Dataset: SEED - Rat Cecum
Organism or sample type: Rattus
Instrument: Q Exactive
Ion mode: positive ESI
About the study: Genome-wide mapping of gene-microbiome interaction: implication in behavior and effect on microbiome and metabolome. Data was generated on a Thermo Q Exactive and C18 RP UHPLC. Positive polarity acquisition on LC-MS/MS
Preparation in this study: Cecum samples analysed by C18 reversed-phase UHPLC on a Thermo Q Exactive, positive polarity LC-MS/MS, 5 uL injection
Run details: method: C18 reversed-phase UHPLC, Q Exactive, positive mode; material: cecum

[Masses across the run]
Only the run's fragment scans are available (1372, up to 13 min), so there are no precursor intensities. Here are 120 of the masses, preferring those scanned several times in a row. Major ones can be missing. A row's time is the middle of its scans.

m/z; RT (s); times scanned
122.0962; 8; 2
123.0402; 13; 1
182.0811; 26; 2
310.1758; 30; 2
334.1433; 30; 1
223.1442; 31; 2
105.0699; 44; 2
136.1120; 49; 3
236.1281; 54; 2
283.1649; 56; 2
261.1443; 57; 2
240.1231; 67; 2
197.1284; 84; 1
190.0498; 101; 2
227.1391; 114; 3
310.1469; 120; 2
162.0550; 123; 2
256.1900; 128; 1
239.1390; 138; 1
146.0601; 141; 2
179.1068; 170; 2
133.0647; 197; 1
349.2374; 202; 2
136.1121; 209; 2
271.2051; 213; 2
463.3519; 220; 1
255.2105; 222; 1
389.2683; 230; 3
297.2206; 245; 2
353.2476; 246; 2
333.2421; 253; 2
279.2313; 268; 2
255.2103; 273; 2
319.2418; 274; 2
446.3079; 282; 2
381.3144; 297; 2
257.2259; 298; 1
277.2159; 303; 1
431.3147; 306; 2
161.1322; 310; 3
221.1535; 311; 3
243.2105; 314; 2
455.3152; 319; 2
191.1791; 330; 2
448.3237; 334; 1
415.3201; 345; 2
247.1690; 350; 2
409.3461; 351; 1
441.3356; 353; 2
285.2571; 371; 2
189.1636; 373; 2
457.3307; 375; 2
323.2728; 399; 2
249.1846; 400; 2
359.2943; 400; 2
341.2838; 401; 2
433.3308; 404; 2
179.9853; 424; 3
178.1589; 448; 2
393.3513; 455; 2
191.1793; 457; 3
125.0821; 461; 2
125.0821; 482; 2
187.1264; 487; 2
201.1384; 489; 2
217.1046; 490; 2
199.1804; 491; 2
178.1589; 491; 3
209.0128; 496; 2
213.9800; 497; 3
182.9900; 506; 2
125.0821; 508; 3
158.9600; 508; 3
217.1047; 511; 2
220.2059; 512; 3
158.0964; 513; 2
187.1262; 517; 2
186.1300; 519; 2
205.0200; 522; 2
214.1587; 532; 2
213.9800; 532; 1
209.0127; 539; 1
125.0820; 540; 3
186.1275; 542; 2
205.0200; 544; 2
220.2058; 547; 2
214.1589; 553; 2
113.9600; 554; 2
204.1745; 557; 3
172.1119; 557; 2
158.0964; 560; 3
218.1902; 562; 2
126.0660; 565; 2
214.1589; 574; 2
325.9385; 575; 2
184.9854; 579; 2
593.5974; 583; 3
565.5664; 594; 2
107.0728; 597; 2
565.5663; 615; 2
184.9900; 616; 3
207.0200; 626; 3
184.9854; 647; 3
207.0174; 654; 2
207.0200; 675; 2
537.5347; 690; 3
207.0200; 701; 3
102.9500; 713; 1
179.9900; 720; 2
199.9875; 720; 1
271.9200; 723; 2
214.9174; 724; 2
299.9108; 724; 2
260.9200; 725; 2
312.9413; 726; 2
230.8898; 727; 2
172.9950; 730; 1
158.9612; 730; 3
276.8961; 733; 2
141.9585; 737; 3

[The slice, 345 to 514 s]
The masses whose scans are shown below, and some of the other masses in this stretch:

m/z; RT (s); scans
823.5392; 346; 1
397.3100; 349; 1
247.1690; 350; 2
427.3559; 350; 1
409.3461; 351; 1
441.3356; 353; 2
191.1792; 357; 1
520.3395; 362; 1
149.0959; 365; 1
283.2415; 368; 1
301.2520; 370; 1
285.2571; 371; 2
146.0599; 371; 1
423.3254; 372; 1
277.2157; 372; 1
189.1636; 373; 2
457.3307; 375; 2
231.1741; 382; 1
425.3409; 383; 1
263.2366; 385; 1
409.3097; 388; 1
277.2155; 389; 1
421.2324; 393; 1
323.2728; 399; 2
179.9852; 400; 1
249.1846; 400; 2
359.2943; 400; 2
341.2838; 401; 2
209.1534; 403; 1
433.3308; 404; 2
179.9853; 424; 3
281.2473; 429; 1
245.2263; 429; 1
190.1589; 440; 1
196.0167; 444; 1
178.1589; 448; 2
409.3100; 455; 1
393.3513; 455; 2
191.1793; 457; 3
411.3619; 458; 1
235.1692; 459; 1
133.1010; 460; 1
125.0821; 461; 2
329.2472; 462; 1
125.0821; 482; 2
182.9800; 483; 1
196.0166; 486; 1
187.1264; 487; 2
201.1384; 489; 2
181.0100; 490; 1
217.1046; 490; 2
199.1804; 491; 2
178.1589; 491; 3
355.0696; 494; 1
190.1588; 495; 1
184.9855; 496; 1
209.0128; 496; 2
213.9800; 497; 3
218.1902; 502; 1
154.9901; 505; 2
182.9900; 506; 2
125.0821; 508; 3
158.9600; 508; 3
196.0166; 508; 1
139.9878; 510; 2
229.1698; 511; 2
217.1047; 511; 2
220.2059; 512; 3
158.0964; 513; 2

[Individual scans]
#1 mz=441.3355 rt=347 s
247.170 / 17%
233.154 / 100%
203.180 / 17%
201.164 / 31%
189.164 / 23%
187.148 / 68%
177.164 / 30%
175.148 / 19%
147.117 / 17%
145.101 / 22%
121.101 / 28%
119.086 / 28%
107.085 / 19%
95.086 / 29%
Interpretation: The ion is C29H45O3+. Class: Prenol lipids.
Annotated peaks:
247.170 C16H23O2+
233.154 C15H21O2+
203.180 C15H23+
201.164 C15H21+
189.164 C14H21+
187.148 C14H19+
177.164 C13H21+
175.148 C13H19+
147.117 C11H15+
145.101 C11H13+
121.101 C9H13+
119.086 C9H11+
107.085 C8H11+
95.086 C7H11+

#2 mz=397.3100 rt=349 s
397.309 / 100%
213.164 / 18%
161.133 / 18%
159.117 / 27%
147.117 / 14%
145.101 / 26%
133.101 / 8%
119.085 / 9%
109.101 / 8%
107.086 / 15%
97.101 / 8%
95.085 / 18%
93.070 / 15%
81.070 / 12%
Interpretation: The ion is C27H41O2+. Class: Steroids and steroid derivatives.
Annotated peaks:
397.309 precursor
213.164 C16H21+
161.133 C12H17+
159.117 C12H15+
147.117 C11H15+
145.101 C11H13+
133.101 C10H13+
119.085 C9H11+
109.101 C8H13+
107.086 C8H11+
97.101 C7H13+
95.085 C7H11+
93.070 C7H9+
81.070 C6H9+

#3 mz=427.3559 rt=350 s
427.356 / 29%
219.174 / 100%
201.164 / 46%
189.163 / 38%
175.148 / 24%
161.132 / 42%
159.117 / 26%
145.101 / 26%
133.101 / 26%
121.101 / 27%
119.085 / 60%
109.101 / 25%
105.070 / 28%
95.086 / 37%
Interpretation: The ion is C29H47O2+. Class: Prenol lipids.
Annotated peaks:
427.356 precursor
219.174 C15H23O+
201.164 C15H21+
189.163 C14H21+
175.148 C13H19+
161.132 C12H17+
159.117 C12H15+
145.101 C11H13+
133.101 C10H13+
121.101 C9H13+
119.085 C9H11+
109.101 C8H13+
105.070 C8H9+
95.086 C7H11+

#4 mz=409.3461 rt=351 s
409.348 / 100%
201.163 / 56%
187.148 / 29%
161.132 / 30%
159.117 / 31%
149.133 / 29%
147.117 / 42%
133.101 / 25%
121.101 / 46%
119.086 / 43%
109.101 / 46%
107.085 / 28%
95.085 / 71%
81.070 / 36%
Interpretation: The ion is C29H45O+.
Annotated peaks:
409.348 precursor
201.163 C15H21+
187.148 C14H19+
161.132 C12H17+
159.117 C12H15+
149.133 C11H17+
147.117 C11H15+
133.101 C10H13+
121.101 C9H13+
119.086 C9H11+
109.101 C8H13+
107.085 C8H11+
95.085 C7H11+
81.070 C6H9+

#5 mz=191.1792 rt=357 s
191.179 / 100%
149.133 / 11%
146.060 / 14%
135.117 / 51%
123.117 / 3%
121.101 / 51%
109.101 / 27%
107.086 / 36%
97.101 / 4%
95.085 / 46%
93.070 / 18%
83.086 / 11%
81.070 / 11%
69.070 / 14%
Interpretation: The ion is C14H23+.
Annotated peaks:
191.179 precursor
149.133 C11H17+ loss of C3H6
135.117 C10H15+ loss of C4H8
123.117 C9H15+ loss of C5H8
121.101 C9H13+ loss of C5H10
109.101 C8H13+ loss of C6H10
107.086 C8H11+ loss of C6H12
97.101 C7H13+ loss of C7H10
95.085 C7H11+ loss of C7H12
93.070 C7H9+ loss of C7H14
83.086 C6H11+
81.070 C6H9+
69.070 C5H9+

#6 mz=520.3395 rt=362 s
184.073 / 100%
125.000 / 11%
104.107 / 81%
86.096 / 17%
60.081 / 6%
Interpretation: Lipid: LPC 18:2 (C26H50NO7P, [M+H]+). The chain is known only by its carbons and double bonds.
Annotated peaks:
184.073 C5H15NO4P+
125.000 C2H6O4P+
104.107 C5H14NO+
86.096 C5H12N+
60.081 C3H10N+

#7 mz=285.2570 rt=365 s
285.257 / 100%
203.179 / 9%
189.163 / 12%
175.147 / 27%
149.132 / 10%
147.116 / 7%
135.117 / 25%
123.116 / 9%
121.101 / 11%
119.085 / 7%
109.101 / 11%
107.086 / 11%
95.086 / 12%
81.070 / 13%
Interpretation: The ion is C21H33+. Class: Steroids and steroid derivatives.
Possible structures (probability):
pregnanediol, CC(O)C1CCC2C3CCC4CC(O)CCC4(C)C3CCC12C as [M+H-2H2O]+ (45%)
5alpha-pregnene-3beta-ol, C=CC1CCC2C3CCC4CC(O)CCC4(C)C3CCC12C as [M+H-H2O]+ (4%)
not listed (51%)
Annotated peaks:
285.257 precursor
203.179 C15H23+ loss of C6H10
189.163 C14H21+ loss of C7H12
175.147 C13H19+
149.132 C11H17+
147.116 C11H15+
135.117 C10H15+
123.116 C9H15+
121.101 C9H13+
119.085 C9H11+
109.101 C8H13+
107.086 C8H11+
95.086 C7H11+
81.070 C6H9+

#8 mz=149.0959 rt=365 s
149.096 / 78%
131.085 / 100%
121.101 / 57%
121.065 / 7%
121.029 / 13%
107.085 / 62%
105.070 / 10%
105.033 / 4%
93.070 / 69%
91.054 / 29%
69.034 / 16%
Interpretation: The ion is C10H13O+.
Annotated peaks:
149.096 precursor
131.085 C10H11+ loss of H2O
121.101 C9H13+ loss of CO
121.065 C8H9O+ loss of C2H4
107.085 C8H11+ loss of C2H2O
105.070 C8H9+ loss of C2H4O
105.033 C7H5O+ loss of C3H8
93.070 C7H9+ loss of C3H4O
91.054 C7H7+ loss of C3H6O
69.034 C4H5O+ loss of C6H8

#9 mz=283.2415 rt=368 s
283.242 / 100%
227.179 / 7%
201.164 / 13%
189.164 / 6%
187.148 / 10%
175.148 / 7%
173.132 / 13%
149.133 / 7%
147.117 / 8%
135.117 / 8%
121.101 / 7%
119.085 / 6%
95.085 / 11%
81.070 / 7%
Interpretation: The ion is C21H31+.
Possible structures for C21H34O2 [M+H-2H2O]+ (probability):
C=CC1CCC2C3C(O)CC4CC(O)CCC4(C)C3CCC12C (16%)
C=CC1CCC2C3CCC4CC(O)CCC4(C)C3CC(O)C12C (9%)
not listed (75%)
Annotated peaks:
283.242 precursor
227.179 C17H23+ loss of C4H8
201.164 C15H21+ loss of C6H10
189.164 C14H21+ loss of C7H10
187.148 C14H19+ loss of C7H12
175.148 C13H19+
173.132 C13H17+
149.133 C11H17+
147.117 C11H15+
135.117 C10H15+
121.101 C9H13+
119.085 C9H11+
95.085 C7H11+
81.070 C6H9+

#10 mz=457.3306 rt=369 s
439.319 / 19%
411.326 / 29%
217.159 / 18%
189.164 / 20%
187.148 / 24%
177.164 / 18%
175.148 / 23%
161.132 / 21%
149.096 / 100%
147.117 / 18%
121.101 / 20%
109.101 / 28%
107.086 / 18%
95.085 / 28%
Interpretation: Level 3: related to the [M+H]+ ion of Betulonic acid, C=C(C)C1CCC2(C(=O)O)CCC3(C)C(CCC4C5(C)CCC(=O)C(C)(C)C5CCC43C)C12, with +O -CH2 (+1.9793 Da). 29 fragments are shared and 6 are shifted. Ion C29H45O4+, neutral C29H44O4. The link is tentative.
Annotated peaks:
439.319 C29H43O3+ loss of H2O
411.326 C28H43O2+ loss of CH2O2
217.159 C15H21O+
189.164 C14H21+
187.148 C14H19+
177.164 C13H21+
175.148 C13H19+
161.132 C12H17+
149.096 C10H13O+
147.117 C11H15+
121.101 C9H13+
109.101 C8H13+
107.086 C8H11+
95.085 C7H11+

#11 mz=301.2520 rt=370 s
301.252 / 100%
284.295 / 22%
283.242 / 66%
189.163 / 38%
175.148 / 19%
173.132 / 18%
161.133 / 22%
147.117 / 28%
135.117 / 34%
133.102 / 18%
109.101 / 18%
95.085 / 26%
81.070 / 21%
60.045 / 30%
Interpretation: The ion is C21H33O+. Class: Steroids and steroid derivatives.
Annotated peaks:
301.252 precursor
283.242 C21H31+ loss of H2O
189.163 C14H21+
175.148 C13H19+
173.132 C13H17+
161.133 C12H17+
147.117 C11H15+
135.117 C10H15+
133.102 C10H13+
109.101 C8H13+
95.085 C7H11+
81.070 C6H9+

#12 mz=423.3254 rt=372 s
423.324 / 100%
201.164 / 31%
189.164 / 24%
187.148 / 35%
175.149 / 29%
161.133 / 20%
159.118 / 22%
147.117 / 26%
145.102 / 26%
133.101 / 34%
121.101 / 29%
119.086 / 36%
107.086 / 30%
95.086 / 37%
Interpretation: The ion is C29H43O2+.
Annotated peaks:
423.324 precursor
201.164 C15H21+
189.164 C14H21+
187.148 C14H19+
175.149 C13H19+
159.118 C12H15+
147.117 C11H15+
145.102 C11H13+
133.101 C10H13+
121.101 C9H13+
119.086 C9H11+
107.086 C8H11+
95.086 C7H11+

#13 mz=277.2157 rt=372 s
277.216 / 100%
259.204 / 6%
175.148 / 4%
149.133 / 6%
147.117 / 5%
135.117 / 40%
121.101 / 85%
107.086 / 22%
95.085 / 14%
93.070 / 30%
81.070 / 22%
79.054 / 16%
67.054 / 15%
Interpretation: The ion is C18H29O2+. Class: Fatty Acyls.
Annotated peaks:
277.216 precursor
259.204 C18H27O+ loss of H2O
175.148 C13H19+
149.133 C11H17+
147.117 C11H15+
135.117 C10H15+
121.101 C9H13+
107.086 C8H11+
95.085 C7H11+
93.070 C7H9+
81.070 C6H9+
79.054 C6H7+
67.054 C5H7+

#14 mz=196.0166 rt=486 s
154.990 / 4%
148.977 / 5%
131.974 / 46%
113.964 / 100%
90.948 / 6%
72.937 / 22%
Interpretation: Reads as inorganic or metal-containing ion.

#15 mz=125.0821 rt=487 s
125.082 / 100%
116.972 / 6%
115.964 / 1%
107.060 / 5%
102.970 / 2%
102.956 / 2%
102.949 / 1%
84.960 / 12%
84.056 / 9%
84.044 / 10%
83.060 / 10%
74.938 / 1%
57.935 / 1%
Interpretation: Ion formula probably C5H9N4+.

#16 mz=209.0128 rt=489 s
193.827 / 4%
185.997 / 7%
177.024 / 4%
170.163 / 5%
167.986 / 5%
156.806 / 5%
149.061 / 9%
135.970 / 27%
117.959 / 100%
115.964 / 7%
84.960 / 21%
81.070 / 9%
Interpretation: Reads as inorganic or metal-containing ion.

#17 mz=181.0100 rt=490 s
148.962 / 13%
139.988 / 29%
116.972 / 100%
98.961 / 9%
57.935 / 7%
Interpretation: Reads as inorganic or metal-containing ion.

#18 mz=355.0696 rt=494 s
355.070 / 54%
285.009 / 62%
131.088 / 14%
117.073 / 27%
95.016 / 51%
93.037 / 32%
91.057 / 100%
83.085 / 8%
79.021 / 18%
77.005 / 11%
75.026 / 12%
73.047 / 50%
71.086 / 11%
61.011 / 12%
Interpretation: By mass alone: 83.085 C6H11+, 71.086 C5H11+. Formula: undetermined. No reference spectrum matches.

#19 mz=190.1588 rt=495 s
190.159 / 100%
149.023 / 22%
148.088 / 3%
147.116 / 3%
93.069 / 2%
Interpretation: The ion is C13H20N+. A better scan would help confirm this.

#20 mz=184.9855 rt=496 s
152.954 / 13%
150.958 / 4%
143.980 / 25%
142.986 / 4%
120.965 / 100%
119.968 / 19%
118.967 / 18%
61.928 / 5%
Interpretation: Reads as inorganic or metal-containing ion.

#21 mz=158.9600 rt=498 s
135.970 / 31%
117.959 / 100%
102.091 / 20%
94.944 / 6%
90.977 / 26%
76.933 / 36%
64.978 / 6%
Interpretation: Reads as inorganic or metal-containing ion.

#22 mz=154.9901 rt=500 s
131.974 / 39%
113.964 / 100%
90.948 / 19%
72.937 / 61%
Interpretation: Reads as inorganic or metal-containing ion.

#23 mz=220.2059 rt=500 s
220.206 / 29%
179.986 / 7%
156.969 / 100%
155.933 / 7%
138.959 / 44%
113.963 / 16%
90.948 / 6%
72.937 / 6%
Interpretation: Reads as inorganic or metal-containing ion.

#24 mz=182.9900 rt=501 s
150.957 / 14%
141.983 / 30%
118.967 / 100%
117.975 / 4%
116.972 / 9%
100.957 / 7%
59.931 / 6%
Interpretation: Reads as inorganic or metal-containing ion.

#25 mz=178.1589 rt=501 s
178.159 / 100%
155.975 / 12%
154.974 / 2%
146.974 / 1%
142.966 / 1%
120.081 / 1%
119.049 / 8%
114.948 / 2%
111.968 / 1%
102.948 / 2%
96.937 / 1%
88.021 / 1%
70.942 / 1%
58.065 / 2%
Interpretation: The ion is C12H20N+. A better scan would help confirm this.

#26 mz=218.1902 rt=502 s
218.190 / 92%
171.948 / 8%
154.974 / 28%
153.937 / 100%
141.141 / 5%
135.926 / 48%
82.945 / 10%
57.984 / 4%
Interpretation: Reads as inorganic or metal-containing ion.

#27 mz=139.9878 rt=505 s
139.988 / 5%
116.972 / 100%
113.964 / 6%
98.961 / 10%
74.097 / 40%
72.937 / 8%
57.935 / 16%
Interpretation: Reads as inorganic or metal-containing ion. A better scan would help confirm this.

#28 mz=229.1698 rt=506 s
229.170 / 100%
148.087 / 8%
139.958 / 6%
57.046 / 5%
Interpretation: Ion formula probably C15H21N2+. A better scan would help confirm this.

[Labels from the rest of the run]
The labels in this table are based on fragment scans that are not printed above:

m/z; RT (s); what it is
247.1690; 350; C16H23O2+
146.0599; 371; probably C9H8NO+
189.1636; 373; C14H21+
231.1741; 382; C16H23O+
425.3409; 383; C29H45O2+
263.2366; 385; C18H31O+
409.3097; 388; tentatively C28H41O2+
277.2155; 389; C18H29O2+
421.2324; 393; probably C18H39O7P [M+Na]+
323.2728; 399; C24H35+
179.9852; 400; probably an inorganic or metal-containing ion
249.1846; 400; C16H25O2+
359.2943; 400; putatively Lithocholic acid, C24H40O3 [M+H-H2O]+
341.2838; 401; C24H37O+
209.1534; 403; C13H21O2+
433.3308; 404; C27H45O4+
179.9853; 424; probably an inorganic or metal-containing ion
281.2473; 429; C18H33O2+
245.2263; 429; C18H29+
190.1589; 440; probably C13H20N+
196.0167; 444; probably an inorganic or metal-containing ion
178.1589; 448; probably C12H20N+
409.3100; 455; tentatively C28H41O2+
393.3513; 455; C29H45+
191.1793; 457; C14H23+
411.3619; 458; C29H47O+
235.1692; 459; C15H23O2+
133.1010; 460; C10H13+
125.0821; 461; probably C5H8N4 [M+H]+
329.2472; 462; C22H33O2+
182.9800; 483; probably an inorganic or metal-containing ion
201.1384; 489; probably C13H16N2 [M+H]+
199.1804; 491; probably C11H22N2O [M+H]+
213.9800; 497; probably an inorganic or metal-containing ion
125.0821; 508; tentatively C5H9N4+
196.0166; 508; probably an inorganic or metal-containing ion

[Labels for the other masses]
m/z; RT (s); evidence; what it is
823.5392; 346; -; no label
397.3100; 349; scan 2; C27H41O2+
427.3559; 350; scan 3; C29H47O2+
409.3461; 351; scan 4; C29H45O+
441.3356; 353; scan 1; C29H45O3+
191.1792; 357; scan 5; C14H23+
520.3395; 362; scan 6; LPC 18:2, C26H50NO7P [M+H]+
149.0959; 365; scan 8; C10H13O+
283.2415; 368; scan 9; C21H31+
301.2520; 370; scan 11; C21H33O+
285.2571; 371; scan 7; C21H33+
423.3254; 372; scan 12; C29H43O2+
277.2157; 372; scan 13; C18H29O2+
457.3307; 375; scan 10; probably C29H44O4 [M+H]+
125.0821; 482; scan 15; tentatively C5H9N4+
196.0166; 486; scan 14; probably an inorganic or metal-containing ion
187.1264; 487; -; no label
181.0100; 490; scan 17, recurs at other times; probably an inorganic or metal-containing ion (perhaps background, or a peak's tail)
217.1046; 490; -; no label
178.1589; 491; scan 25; probably C12H20N+
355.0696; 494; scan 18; no label
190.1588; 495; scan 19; probably C13H20N+
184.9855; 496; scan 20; probably an inorganic or metal-containing ion
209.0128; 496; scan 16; probably an inorganic or metal-containing ion
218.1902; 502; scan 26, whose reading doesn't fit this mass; no label
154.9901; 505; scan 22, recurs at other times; probably an inorganic or metal-containing ion (perhaps background, or a peak's tail)
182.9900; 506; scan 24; probably an inorganic or metal-containing ion
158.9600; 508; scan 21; probably an inorganic or metal-containing ion
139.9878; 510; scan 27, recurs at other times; probably an inorganic or metal-containing ion (perhaps background, or a peak's tail)
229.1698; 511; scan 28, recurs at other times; tentatively C15H21N2+ (perhaps background, or a peak's tail)
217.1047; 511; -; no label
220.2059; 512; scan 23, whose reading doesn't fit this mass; no label
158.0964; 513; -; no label